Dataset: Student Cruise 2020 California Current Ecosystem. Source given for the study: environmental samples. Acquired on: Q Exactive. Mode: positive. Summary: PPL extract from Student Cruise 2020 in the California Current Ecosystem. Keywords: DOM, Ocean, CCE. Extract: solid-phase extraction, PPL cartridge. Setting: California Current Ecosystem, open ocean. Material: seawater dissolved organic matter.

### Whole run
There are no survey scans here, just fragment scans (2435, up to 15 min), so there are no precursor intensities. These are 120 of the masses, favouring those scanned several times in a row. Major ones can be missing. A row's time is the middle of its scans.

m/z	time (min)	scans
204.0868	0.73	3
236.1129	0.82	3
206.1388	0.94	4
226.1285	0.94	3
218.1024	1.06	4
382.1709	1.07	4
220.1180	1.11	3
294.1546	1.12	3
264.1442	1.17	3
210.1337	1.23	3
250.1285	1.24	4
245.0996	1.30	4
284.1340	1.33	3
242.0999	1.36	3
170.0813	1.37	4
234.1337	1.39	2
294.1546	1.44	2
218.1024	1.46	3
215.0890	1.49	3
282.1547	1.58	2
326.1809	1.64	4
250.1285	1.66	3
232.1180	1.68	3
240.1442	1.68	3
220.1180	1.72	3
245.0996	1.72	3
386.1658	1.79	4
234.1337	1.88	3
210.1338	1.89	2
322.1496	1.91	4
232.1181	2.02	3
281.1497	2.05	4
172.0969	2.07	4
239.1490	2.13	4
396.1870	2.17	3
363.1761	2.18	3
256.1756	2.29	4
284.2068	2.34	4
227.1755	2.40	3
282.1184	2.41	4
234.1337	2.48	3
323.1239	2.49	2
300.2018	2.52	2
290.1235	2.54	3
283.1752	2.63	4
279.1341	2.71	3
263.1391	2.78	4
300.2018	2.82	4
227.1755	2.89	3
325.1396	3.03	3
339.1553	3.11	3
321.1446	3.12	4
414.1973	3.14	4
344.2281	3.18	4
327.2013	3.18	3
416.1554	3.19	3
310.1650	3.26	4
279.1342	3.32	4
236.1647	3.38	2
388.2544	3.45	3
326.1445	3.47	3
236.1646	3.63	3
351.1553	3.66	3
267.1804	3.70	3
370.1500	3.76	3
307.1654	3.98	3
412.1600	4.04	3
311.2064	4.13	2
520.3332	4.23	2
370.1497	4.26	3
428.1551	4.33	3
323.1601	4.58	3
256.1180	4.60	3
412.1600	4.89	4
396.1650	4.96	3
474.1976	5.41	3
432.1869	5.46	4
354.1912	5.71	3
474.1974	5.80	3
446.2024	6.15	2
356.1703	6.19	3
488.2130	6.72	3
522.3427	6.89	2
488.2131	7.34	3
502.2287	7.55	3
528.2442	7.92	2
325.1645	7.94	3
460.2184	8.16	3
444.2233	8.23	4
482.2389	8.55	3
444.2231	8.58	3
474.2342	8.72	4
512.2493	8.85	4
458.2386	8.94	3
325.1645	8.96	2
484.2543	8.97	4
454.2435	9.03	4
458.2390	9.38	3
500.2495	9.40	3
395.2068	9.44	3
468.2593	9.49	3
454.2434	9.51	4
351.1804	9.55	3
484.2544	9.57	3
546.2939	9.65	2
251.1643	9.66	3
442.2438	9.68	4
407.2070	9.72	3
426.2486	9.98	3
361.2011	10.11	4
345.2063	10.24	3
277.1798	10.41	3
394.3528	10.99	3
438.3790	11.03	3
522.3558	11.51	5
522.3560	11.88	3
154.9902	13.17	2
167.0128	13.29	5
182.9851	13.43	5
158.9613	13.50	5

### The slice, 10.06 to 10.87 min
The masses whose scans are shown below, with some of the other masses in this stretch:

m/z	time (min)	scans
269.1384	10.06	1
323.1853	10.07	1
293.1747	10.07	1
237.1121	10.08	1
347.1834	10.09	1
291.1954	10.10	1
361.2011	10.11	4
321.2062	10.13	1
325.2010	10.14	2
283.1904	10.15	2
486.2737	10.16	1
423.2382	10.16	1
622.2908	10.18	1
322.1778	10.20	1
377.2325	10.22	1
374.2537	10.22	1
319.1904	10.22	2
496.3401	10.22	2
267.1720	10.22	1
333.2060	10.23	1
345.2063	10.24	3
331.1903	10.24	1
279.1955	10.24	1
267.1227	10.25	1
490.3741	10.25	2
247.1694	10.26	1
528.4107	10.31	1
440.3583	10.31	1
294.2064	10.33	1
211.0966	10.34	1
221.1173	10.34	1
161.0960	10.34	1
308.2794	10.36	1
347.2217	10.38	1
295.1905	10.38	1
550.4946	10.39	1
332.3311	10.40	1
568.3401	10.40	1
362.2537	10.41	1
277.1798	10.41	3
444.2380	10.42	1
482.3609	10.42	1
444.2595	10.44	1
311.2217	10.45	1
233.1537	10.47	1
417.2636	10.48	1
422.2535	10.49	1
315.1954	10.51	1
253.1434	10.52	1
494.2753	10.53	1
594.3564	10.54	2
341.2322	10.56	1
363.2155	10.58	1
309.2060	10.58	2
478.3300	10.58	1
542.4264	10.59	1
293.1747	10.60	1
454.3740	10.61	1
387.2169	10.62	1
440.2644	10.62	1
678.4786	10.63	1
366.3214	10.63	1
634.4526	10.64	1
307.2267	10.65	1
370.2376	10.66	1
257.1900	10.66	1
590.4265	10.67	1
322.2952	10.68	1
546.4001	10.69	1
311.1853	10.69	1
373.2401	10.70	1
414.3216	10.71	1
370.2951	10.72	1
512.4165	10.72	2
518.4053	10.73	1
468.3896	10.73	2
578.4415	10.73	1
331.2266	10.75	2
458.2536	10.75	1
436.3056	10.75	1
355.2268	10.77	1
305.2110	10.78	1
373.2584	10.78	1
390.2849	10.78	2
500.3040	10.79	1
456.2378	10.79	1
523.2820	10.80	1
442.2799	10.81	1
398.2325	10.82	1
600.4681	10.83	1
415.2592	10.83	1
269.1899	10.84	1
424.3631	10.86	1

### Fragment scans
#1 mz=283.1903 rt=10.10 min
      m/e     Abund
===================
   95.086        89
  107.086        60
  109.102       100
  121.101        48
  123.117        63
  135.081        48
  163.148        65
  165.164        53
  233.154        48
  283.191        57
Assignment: C16H27O4+; most likely C16H26O4 as [M+H]+. No structure assigned.
Peak formulas, by exact mass: m/z 283.191 precursor; m/z 233.154 C15H21O2+; m/z 165.164 C12H21+; m/z 163.148 C12H19+; m/z 135.081 C9H11O+; m/z 123.117 C9H15+; m/z 121.101 C9H13+; m/z 109.102 C8H13+; m/z 107.086 C8H11+; m/z 95.086 C7H11+

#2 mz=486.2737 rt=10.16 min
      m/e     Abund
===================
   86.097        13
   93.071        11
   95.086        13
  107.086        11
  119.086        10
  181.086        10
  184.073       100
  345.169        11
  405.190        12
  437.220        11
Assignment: Fragments with one fitting formula: 119.086 C9H11+, 107.086 C8H11+, 95.086 C7H11+, 93.071 C7H9+, 86.097 C5H12N+. Formula: undetermined. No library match.

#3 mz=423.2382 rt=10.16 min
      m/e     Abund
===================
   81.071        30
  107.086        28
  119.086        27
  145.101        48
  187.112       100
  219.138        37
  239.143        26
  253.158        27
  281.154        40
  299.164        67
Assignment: C23H35O7+; most likely C23H34O7 as [M+H]+. No structure assigned.
Peak formulas, by exact mass: m/z 219.138 C14H19O2+; m/z 187.112 C13H15O+; m/z 145.101 C11H13+; m/z 119.086 C9H11+; m/z 107.086 C8H11+; m/z 81.071 C6H9+

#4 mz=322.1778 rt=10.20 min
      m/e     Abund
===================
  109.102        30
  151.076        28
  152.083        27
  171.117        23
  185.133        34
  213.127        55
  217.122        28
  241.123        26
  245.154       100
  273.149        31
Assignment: Fragments with one fitting formula: 171.117 C13H15+, 109.102 C8H13+. Formula: undetermined. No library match.

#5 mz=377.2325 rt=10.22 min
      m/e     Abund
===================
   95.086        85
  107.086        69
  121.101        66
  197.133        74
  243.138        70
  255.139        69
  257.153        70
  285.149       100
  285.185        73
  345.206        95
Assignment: Tentative composition C22H33O5+.
Peak formulas, by exact mass: m/z 345.206 C21H29O4+; m/z 285.185 C19H25O2+; m/z 243.138 C16H19O2+; m/z 197.133 C15H17+; m/z 121.101 C9H13+; m/z 107.086 C8H11+; m/z 95.086 C7H11+

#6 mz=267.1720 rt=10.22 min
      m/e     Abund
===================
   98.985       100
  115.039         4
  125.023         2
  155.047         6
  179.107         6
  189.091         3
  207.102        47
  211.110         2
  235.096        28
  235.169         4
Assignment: Tentatively Tributyl phosphate, CCCCOP(=O)(OCCCC)OCCCC (C12H27O4P, [M+H]+).
Structure candidates for C12H27O4P [M+H]+, most likely first: Tributyl phosphate, CCCCOP(=O)(OCCCC)OCCCC (0.63); Triisobutyl phosphate, CC(C)COP(=O)(OCC(C)C)OCC(C)C (0.08); not listed (0.29)
Peak formulas, by exact mass: m/z 155.047 C4H12O4P+; m/z 98.985 H4O4P+

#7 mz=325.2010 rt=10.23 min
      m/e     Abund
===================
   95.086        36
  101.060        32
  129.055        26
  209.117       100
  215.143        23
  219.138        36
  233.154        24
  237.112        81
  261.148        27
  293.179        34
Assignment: Tentative composition C18H29O5+.
Structure candidates for C18H28O5 [M+H]+, most likely first: Lactapiperanol D, COC1OCC2(O)C(OC(C)=O)C3CC(C)(C)CC3C3(C)CC132 (0.18); not listed (0.82)
Peak formulas, by exact mass: m/z 237.112 C13H17O4+; m/z 233.154 C15H21O2+; m/z 219.138 C14H19O2+; m/z 215.143 C15H19O+; m/z 209.117 C12H17O3+; m/z 129.055 C6H9O3+; m/z 101.060 C5H9O2+; m/z 95.086 C7H11+

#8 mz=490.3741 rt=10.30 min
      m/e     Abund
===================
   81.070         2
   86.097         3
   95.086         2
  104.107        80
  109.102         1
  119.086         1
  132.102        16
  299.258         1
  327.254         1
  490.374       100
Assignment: The ion is C26H52NO7+.
Peak formulas, by exact mass: m/z 490.374 precursor; m/z 132.102 C6H14NO2+; m/z 104.107 C5H14NO+

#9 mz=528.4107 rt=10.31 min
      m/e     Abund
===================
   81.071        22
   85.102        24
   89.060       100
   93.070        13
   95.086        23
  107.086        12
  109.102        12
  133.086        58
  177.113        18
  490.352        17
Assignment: C26H58NO9+; most likely C26H54O9 as [M+NH4]+. No structure assigned. Likely class: Organooxygen compounds.
Structure candidates for C26H54O9 [M+NH4]+, most likely first: CCCCCCCCCCOCCOCCOCCOCCOCCOCCOCCOCCO (0.46); CC(C)CCCCCCCOCCOCCOCCOCCOCCOCCOCCOCCO (0.05); not listed (0.49)
Peak formulas, by exact mass: m/z 177.113 C8H17O4+; m/z 133.086 C6H13O3+; m/z 109.102 C8H13+; m/z 107.086 C8H11+; m/z 95.086 C7H11+; m/z 93.070 C7H9+; m/z 89.060 C4H9O2+; m/z 85.102 C6H13+; m/z 81.071 C6H9+

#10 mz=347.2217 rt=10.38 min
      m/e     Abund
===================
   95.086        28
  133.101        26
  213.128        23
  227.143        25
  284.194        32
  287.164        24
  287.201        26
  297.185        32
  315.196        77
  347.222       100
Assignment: The ion is C21H31O4+.
Structure candidates for C21H30O4 [M+H]+, most likely first: COC(=O)C1=CC23CC(C)CCC2C2(C)CCC(C(C)C)C(=O)C12O3 (0.08); Clerodermic acid methyl ester, COC(=O)C1=CCCC2C1(C)CCC(C)C2(C)CCC1=CC(=O)OC1 (0.03); not listed (0.89)
Peak formulas, by exact mass: m/z 347.222 precursor; m/z 315.196 C20H27O3+; m/z 297.185 C20H25O2+; m/z 287.201 C19H27O2+; m/z 287.164 C18H23O3+; m/z 227.143 C16H19O+; m/z 213.128 C15H17O+; m/z 133.101 C10H13+; m/z 95.086 C7H11+

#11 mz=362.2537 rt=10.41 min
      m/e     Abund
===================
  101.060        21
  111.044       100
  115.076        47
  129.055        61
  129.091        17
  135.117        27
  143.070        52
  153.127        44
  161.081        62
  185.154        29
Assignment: C18H36NO6+; most likely C18H32O6 as [M+NH4]+. No structure assigned. Likely class: Fatty Acyls.
Peak formulas, by exact mass: m/z 185.154 C11H21O2+; m/z 161.081 C7H13O4+; m/z 153.127 C10H17O+; m/z 143.070 C7H11O3+; m/z 135.117 C10H15+; m/z 129.091 C7H13O2+; m/z 129.055 C6H9O3+; m/z 115.076 C6H11O2+; m/z 111.044 C6H7O2+; m/z 101.060 C5H9O2+

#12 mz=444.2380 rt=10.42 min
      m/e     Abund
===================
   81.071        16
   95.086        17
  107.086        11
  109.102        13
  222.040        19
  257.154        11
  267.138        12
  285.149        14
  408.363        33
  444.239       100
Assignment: Tentative composition C25H34NO6+.
Peak formulas, by exact mass: m/z 444.239 precursor; m/z 285.149 C18H21O3+; m/z 267.138 C18H19O2+; m/z 257.154 C17H21O2+; m/z 222.040 C10H8NO5+; m/z 109.102 C8H13+; m/z 107.086 C8H11+; m/z 95.086 C7H11+; m/z 81.071 C6H9+

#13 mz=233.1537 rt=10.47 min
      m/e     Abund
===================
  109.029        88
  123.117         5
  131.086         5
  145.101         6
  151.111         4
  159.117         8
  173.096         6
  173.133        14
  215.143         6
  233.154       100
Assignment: The ion is C15H21O2+.
Peak formulas, by exact mass: m/z 233.154 precursor; m/z 215.143 C15H19O+; m/z 173.133 C13H17+; m/z 173.096 C12H13O+; m/z 159.117 C12H15+; m/z 145.101 C11H13+; m/z 131.086 C10H11+; m/z 123.117 C9H15+; m/z 109.029 C6H5O2+

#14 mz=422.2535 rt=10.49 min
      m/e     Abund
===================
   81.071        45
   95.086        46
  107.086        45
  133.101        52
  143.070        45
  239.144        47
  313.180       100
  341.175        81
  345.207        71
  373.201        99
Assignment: C23H36NO6+; most likely C23H32O6 as [M+NH4]+. No structure assigned.
Peak formulas, by exact mass: m/z 345.207 C21H29O4+; m/z 341.175 C21H25O4+; m/z 313.180 C20H25O3+; m/z 143.070 C7H11O3+; m/z 133.101 C10H13+; m/z 107.086 C8H11+; m/z 95.086 C7H11+; m/z 81.071 C6H9+

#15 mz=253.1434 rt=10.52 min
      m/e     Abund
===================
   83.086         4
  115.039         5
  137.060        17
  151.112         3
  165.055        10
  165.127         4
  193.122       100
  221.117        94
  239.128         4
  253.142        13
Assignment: C14H21O4+; most likely C14H20O4 as [M+H]+. No structure assigned.
Structure candidates for C14H20O4 [M+H]+, most likely first: COC(=O)CCC(=O)C1=C(C)C(=O)CCC1(C)C (in silico) (0.09); COC(=O)C1(C)CC2C(=O)CC1(C)C(=O)C2(C)C (0.07); not listed (0.84)
Peak formulas, by exact mass: m/z 253.142 precursor; m/z 221.117 C13H17O3+; m/z 193.122 C12H17O2+; m/z 165.055 C9H9O3+; m/z 137.060 C8H9O2+; m/z 115.039 C5H7O3+; m/z 83.086 C6H11+

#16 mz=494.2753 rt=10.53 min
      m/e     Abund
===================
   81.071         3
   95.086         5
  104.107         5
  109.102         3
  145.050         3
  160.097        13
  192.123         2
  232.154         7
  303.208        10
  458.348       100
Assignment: Fragments with one fitting formula: 104.107 C5H14NO+, 95.086 C7H11+. Formula: undetermined. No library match.

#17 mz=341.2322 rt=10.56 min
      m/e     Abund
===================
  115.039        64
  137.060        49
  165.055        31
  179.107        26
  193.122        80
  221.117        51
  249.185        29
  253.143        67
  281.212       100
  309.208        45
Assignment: C19H33O5+; most likely C19H32O5 as [M+H]+. No structure assigned.
Peak formulas, by exact mass: m/z 309.208 C18H29O4+; m/z 281.212 C17H29O3+; m/z 253.143 C14H21O4+; m/z 249.185 C16H25O2+; m/z 193.122 C12H17O2+; m/z 179.107 C11H15O2+; m/z 165.055 C9H9O3+; m/z 137.060 C8H9O2+; m/z 115.039 C5H7O3+

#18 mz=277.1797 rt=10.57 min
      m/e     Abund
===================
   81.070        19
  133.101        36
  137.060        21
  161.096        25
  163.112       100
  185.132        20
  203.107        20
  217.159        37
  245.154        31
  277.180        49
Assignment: The ion is C17H25O3+.
Peak formulas, by exact mass: m/z 277.180 precursor; m/z 245.154 C16H21O2+; m/z 217.159 C15H21O+; m/z 203.107 C13H15O2+; m/z 185.132 C14H17+; m/z 163.112 C11H15O+; m/z 161.096 C11H13O+; m/z 137.060 C8H9O2+; m/z 133.101 C10H13+; m/z 81.070 C6H9+

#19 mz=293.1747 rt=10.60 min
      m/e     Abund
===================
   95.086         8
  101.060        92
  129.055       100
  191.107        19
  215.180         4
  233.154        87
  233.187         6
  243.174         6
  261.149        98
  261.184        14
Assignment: C17H25O4+; most likely C17H24O4 as [M+H]+. No structure assigned.
Structure candidates for C17H24O4 [M+H]+, most likely first: COC(=O)CCCC(=O)c1cc(C(C)C)c(OC)cc1C (0.11); methyl 5-(4-ethoxy-2,3,6-trimethylphenyl)-5-oxopentanoate, CCOc1cc(C)c(C(=O)CCCC(=O)OC)c(C)c1C (0.06); not listed (0.83)
Peak formulas, by exact mass: m/z 261.149 C16H21O3+; m/z 233.154 C15H21O2+; m/z 215.180 C16H23+; m/z 191.107 C12H15O2+; m/z 129.055 C6H9O3+; m/z 101.060 C5H9O2+; m/z 95.086 C7H11+

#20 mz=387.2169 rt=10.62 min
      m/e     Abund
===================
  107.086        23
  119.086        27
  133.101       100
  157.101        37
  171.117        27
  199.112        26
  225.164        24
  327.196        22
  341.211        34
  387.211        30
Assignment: The ion is C23H31O5+.
Peak formulas, by exact mass: m/z 327.196 C21H27O3+; m/z 225.164 C17H21+; m/z 199.112 C14H15O+; m/z 171.117 C13H15+; m/z 157.101 C12H13+; m/z 133.101 C10H13+; m/z 119.086 C9H11+; m/z 107.086 C8H11+

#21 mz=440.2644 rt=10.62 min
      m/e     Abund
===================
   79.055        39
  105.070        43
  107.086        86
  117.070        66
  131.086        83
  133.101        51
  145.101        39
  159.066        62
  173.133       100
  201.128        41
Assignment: C23H38NO7+; most likely C23H34O7 as [M+NH4]+. No structure assigned.
Peak formulas, by exact mass: m/z 201.128 C14H17O+; m/z 173.133 C13H17+; m/z 159.066 C7H11O4+; m/z 145.101 C11H13+; m/z 133.101 C10H13+; m/z 131.086 C10H11+; m/z 117.070 C9H9+; m/z 107.086 C8H11+; m/z 105.070 C8H9+; m/z 79.055 C6H7+

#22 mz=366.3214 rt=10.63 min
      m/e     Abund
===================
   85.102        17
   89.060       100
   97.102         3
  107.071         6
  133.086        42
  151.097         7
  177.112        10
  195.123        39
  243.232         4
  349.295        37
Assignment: C19H44NO5+; most likely C19H40O5 as [M+NH4]+. No structure assigned. Likely class: Organooxygen compounds.
Structure candidates for C19H40O5 [M+NH4]+, most likely first: 2-[2-[2-(2-undecoxyethoxy)ethoxy]ethoxy]ethanol, CCCCCCCCCCCOCCOCCOCCOCCO (0.49); not listed (0.51)
Peak formulas, by exact mass: m/z 195.123 C8H19O5+; m/z 151.097 C6H15O4+; m/z 107.071 C4H11O3+; m/z 85.102 C6H13+

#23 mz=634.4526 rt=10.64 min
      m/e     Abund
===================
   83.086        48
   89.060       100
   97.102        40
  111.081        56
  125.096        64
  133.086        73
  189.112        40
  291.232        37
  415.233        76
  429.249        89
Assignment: [M+NH4]+ of C33H60O10: Nonoxynol-9, CCCCCCCCCc1ccc(OCCOCCOCCOCCOCCOCCOCCOCCOCCO)cc1, or an isomer much like it.
Peak formulas, by exact mass: m/z 189.112 C9H17O4+; m/z 133.086 C6H13O3+; m/z 125.096 C8H13O+; m/z 111.081 C7H11O+; m/z 97.102 C7H13+; m/z 89.060 C4H9O2+; m/z 83.086 C6H11+

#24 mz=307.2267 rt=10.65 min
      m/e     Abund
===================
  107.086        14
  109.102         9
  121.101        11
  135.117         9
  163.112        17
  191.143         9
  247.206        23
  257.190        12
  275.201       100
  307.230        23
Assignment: C19H31O3+; most likely C19H30O3 as [M+H]+. No structure assigned.
Peak formulas, by exact mass: m/z 307.230 precursor; m/z 275.201 C18H27O2+; m/z 247.206 C17H27O+; m/z 191.143 C13H19O+; m/z 163.112 C11H15O+; m/z 135.117 C10H15+; m/z 121.101 C9H13+; m/z 109.102 C8H13+; m/z 107.086 C8H11+

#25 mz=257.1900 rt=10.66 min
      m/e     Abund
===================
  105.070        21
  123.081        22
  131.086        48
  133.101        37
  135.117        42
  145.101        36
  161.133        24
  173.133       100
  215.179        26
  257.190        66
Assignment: The ion is C18H25O+.
Peak formulas, by exact mass: m/z 257.190 precursor; m/z 215.179 C16H23+; m/z 173.133 C13H17+; m/z 161.133 C12H17+; m/z 145.101 C11H13+; m/z 135.117 C10H15+; m/z 133.101 C10H13+; m/z 131.086 C10H11+; m/z 123.081 C8H11O+; m/z 105.070 C8H9+

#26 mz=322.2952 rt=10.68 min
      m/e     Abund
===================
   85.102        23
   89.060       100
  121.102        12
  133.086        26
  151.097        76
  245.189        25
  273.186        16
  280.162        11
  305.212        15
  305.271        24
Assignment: C17H40NO4+; most likely C17H36O4 as [M+NH4]+. No structure assigned. Likely class: Organooxygen compounds.
Structure candidates for C17H36O4 [M+NH4]+, most likely first: 2-[2-(2-undecoxyethoxy)ethoxy]ethanol, CCCCCCCCCCCOCCOCCOCCO (0.47); not listed (0.53)
Peak formulas, by exact mass: m/z 305.271 C17H37O4+; m/z 151.097 C6H15O4+; m/z 121.102 C9H13+; m/z 85.102 C6H13+

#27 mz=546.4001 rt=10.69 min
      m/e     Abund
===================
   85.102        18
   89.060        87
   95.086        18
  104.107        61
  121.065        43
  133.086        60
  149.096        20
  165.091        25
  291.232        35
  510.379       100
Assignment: The ion is C29H56NO8+.
Peak formulas, by exact mass: m/z 510.379 C29H52NO6+; m/z 291.232 C19H31O2+; m/z 165.091 C10H13O2+; m/z 149.096 C10H13O+; m/z 121.065 C8H9O+; m/z 95.086 C7H11+; m/z 85.102 C6H13+

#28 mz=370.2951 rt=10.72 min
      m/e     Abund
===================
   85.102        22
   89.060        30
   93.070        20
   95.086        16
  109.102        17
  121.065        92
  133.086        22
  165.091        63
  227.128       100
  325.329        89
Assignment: C21H40NO4+; most likely C21H36O4 as [M+NH4]+. No structure assigned.
Peak formulas, by exact mass: m/z 227.128 C12H19O4+; m/z 165.091 C10H13O2+; m/z 121.065 C8H9O+; m/z 109.102 C8H13+; m/z 95.086 C7H11+; m/z 93.070 C7H9+; m/z 85.102 C6H13+

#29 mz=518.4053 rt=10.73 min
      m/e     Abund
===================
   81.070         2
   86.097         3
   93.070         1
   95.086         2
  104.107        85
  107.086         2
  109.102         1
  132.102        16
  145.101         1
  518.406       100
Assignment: The ion is C28H56NO7+.
Peak formulas, by exact mass: m/z 518.406 precursor; m/z 132.102 C6H14NO2+; m/z 104.107 C5H14NO+

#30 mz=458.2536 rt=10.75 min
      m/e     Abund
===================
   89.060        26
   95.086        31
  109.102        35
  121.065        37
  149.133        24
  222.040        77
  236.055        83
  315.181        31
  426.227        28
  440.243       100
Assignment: The ion is C26H36NO6+.
Peak formulas, by exact mass: m/z 440.243 C26H34NO5+; m/z 315.181 C16H27O6+; m/z 236.055 C11H10NO5+; m/z 222.040 C10H8NO5+; m/z 149.133 C11H17+; m/z 121.065 C8H9O+; m/z 109.102 C8H13+; m/z 95.086 C7H11+

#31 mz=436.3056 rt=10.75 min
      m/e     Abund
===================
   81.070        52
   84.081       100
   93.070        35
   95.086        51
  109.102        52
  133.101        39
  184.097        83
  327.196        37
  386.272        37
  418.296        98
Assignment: The ion is C25H42NO5+.
Peak formulas, by exact mass: m/z 418.296 C25H40NO4+; m/z 184.097 C9H14NO3+; m/z 133.101 C10H13+; m/z 109.102 C8H13+; m/z 95.086 C7H11+; m/z 93.070 C7H9+; m/z 84.081 C5H10N+; m/z 81.070 C6H9+

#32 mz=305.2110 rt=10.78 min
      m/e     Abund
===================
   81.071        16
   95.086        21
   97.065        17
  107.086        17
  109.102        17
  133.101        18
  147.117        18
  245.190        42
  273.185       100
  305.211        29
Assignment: The ion is C19H29O3+.
Structure candidates for C19H28O3 [M+H]+, most likely first: CCC=CC=C1C(=O)C=CC1CCCCCCCC(=O)OC (0.23); not listed (0.77)
Peak formulas, by exact mass: m/z 305.211 precursor; m/z 273.185 C18H25O2+; m/z 245.190 C17H25O+; m/z 147.117 C11H15+; m/z 133.101 C10H13+; m/z 109.102 C8H13+; m/z 107.086 C8H11+; m/z 97.065 C6H9O+; m/z 95.086 C7H11+; m/z 81.071 C6H9+

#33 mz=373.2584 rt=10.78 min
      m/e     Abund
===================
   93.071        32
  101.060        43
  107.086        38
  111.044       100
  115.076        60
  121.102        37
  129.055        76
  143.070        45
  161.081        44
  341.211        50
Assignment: Tentative composition C20H37O6+.
Peak formulas, by exact mass: m/z 161.081 C7H13O4+; m/z 143.070 C7H11O3+; m/z 129.055 C6H9O3+; m/z 121.102 C9H13+; m/z 115.076 C6H11O2+; m/z 111.044 C6H7O2+; m/z 107.086 C8H11+; m/z 101.060 C5H9O2+; m/z 93.071 C7H9+

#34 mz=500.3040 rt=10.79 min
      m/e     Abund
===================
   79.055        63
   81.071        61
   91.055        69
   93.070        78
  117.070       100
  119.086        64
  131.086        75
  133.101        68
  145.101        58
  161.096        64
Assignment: C26H46NO6S+; most likely C26H42O6S as [M+NH4]+. No structure assigned.
Peak formulas, by exact mass: m/z 161.096 C11H13O+; m/z 145.101 C11H13+; m/z 133.101 C10H13+; m/z 131.086 C10H11+; m/z 119.086 C9H11+; m/z 117.070 C9H9+; m/z 93.070 C7H9+; m/z 91.055 C7H7+; m/z 81.071 C6H9+; m/z 79.055 C6H7+

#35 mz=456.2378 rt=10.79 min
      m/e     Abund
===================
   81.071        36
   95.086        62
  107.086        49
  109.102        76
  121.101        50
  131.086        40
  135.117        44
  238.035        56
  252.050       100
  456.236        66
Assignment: Fragments with one fitting formula: 135.117 C10H15+, 131.086 C10H11+, 121.101 C9H13+, 109.102 C8H13+, 107.086 C8H11+, 95.086 C7H11+. Formula: undetermined. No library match.

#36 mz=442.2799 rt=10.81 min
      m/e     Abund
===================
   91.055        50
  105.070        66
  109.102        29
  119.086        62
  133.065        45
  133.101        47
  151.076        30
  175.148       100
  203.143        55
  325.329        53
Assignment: C23H40NO7+; most likely C23H36O7 as [M+NH4]+. No structure assigned.
Peak formulas, by exact mass: m/z 203.143 C14H19O+; m/z 175.148 C13H19+; m/z 151.076 C9H11O2+; m/z 133.101 C10H13+; m/z 133.065 C9H9O+; m/z 119.086 C9H11+; m/z 109.102 C8H13+; m/z 105.070 C8H9+; m/z 91.055 C7H7+

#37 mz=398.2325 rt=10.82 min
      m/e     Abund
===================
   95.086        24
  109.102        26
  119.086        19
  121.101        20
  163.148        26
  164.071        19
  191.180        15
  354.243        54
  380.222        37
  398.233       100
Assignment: The ion is C24H32NO4+.
Peak formulas, by exact mass: m/z 398.233 precursor; m/z 380.222 C24H30NO3+; m/z 354.243 C23H32NO2+; m/z 191.180 C14H23+; m/z 164.071 C9H10NO2+; m/z 163.148 C12H19+; m/z 121.101 C9H13+; m/z 119.086 C9H11+; m/z 109.102 C8H13+; m/z 95.086 C7H11+

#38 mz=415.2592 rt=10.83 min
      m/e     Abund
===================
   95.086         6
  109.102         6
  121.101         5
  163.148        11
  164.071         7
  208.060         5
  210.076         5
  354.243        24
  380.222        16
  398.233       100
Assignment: The ion is C24H35N2O4+.
Peak formulas, by exact mass: m/z 398.233 C24H32NO4+; m/z 380.222 C24H30NO3+; m/z 210.076 C10H12NO4+; m/z 208.060 C10H10NO4+; m/z 164.071 C9H10NO2+; m/z 163.148 C12H19+; m/z 121.101 C9H13+; m/z 109.102 C8H13+; m/z 95.086 C7H11+

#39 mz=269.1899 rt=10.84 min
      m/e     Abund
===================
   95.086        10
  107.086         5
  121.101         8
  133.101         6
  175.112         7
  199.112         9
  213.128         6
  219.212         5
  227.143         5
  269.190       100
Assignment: The ion is C19H25O+.
Peak formulas, by exact mass: m/z 269.190 precursor; m/z 227.143 C16H19O+; m/z 213.128 C15H17O+; m/z 199.112 C14H15O+; m/z 175.112 C12H15O+; m/z 133.101 C10H13+; m/z 121.101 C9H13+; m/z 107.086 C8H11+; m/z 95.086 C7H11+

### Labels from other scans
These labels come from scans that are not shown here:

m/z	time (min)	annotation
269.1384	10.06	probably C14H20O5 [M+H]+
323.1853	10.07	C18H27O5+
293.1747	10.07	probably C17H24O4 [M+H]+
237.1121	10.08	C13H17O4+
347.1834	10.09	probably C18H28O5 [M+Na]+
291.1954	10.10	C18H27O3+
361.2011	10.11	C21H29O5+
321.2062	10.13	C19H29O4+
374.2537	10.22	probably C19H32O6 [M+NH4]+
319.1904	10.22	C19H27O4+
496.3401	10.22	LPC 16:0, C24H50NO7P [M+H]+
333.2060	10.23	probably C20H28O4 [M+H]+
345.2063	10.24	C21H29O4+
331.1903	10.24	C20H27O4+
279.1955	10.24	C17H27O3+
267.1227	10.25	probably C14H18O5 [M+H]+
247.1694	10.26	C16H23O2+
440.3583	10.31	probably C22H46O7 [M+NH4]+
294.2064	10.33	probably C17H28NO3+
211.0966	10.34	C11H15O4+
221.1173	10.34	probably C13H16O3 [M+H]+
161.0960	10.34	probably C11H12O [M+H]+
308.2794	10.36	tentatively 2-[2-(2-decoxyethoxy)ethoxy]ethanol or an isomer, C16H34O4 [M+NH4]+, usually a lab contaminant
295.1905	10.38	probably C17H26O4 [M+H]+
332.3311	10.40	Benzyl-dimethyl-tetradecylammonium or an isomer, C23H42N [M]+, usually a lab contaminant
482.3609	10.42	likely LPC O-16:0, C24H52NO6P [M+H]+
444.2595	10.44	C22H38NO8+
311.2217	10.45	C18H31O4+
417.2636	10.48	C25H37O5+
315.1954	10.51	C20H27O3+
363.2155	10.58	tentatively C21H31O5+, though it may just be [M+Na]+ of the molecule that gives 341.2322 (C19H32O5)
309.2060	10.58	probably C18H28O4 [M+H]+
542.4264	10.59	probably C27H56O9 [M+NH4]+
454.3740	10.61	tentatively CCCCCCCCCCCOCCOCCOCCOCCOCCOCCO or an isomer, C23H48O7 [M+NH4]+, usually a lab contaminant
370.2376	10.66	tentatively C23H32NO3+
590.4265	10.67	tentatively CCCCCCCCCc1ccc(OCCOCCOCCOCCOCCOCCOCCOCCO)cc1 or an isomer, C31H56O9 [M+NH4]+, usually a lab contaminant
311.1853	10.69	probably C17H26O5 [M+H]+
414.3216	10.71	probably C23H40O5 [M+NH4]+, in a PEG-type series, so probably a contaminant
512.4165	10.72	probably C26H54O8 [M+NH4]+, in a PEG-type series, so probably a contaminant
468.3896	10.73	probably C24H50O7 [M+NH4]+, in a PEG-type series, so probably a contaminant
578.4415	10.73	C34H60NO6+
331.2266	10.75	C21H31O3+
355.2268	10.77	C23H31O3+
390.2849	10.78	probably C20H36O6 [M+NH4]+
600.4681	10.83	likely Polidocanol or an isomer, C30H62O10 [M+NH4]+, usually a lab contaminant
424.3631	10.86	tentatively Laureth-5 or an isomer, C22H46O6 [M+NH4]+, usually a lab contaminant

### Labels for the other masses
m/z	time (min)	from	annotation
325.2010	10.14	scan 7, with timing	probably [M+H]+ of the molecule that gives 347.1834 (C18H28O5)
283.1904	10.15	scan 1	probably C16H26O4 [M+H]+
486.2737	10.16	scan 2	unlabelled
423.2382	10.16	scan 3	probably C23H34O7 [M+H]+
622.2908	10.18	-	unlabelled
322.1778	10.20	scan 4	unlabelled
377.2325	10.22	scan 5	tentatively C22H33O5+
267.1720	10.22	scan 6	tentatively Tributyl phosphate, C12H27O4P [M+H]+, usually a lab contaminant
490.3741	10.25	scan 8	C26H52NO7+
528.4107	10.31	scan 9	probably C26H54O9 [M+NH4]+
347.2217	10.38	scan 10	C21H31O4+
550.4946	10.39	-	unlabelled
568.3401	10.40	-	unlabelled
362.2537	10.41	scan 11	probably C18H32O6 [M+NH4]+
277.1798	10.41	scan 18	C17H25O3+
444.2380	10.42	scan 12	tentatively C25H34NO6+
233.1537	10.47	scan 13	C15H21O2+
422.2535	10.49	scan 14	probably C23H32O6 [M+NH4]+
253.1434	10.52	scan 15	probably C14H20O4 [M+H]+
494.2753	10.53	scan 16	unlabelled
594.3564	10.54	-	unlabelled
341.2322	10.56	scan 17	probably C19H32O5 [M+H]+
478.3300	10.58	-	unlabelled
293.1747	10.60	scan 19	probably C17H24O4 [M+H]+
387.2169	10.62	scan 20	C23H31O5+
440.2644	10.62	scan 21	probably C23H34O7 [M+NH4]+
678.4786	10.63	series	probably a PEG-type polymer or detergent, in a series 44.026 Da apart in neutral mass
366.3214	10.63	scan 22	probably C19H40O5 [M+NH4]+
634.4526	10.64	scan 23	Nonoxynol-9 or an isomer, C33H60O10 [M+NH4]+, usually a lab contaminant
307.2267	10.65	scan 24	probably C19H30O3 [M+H]+
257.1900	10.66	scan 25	C18H25O+
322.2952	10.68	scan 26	probably C17H36O4 [M+NH4]+
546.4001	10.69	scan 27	C29H56NO8+, in a PEG-type series, so probably a contaminant
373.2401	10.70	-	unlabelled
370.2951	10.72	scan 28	probably C21H36O4 [M+NH4]+, in a PEG-type series, so probably a contaminant
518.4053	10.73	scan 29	C28H56NO7+
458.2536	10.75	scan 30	C26H36NO6+
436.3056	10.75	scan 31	C25H42NO5+
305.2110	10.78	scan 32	C19H29O3+
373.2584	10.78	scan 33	tentatively C20H37O6+
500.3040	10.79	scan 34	probably C26H42O6S [M+NH4]+
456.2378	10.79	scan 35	unlabelled
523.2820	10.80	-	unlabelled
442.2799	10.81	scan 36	probably C23H36O7 [M+NH4]+
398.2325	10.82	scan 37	C24H32NO4+
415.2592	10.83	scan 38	C24H35N2O4+
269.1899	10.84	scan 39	C19H25O+

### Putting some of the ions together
- At 10.09 min, 2 masses probably come from one molecule, C18H28O5: 347.1834 [M+Na]+ and 325.2010 [M+H]+.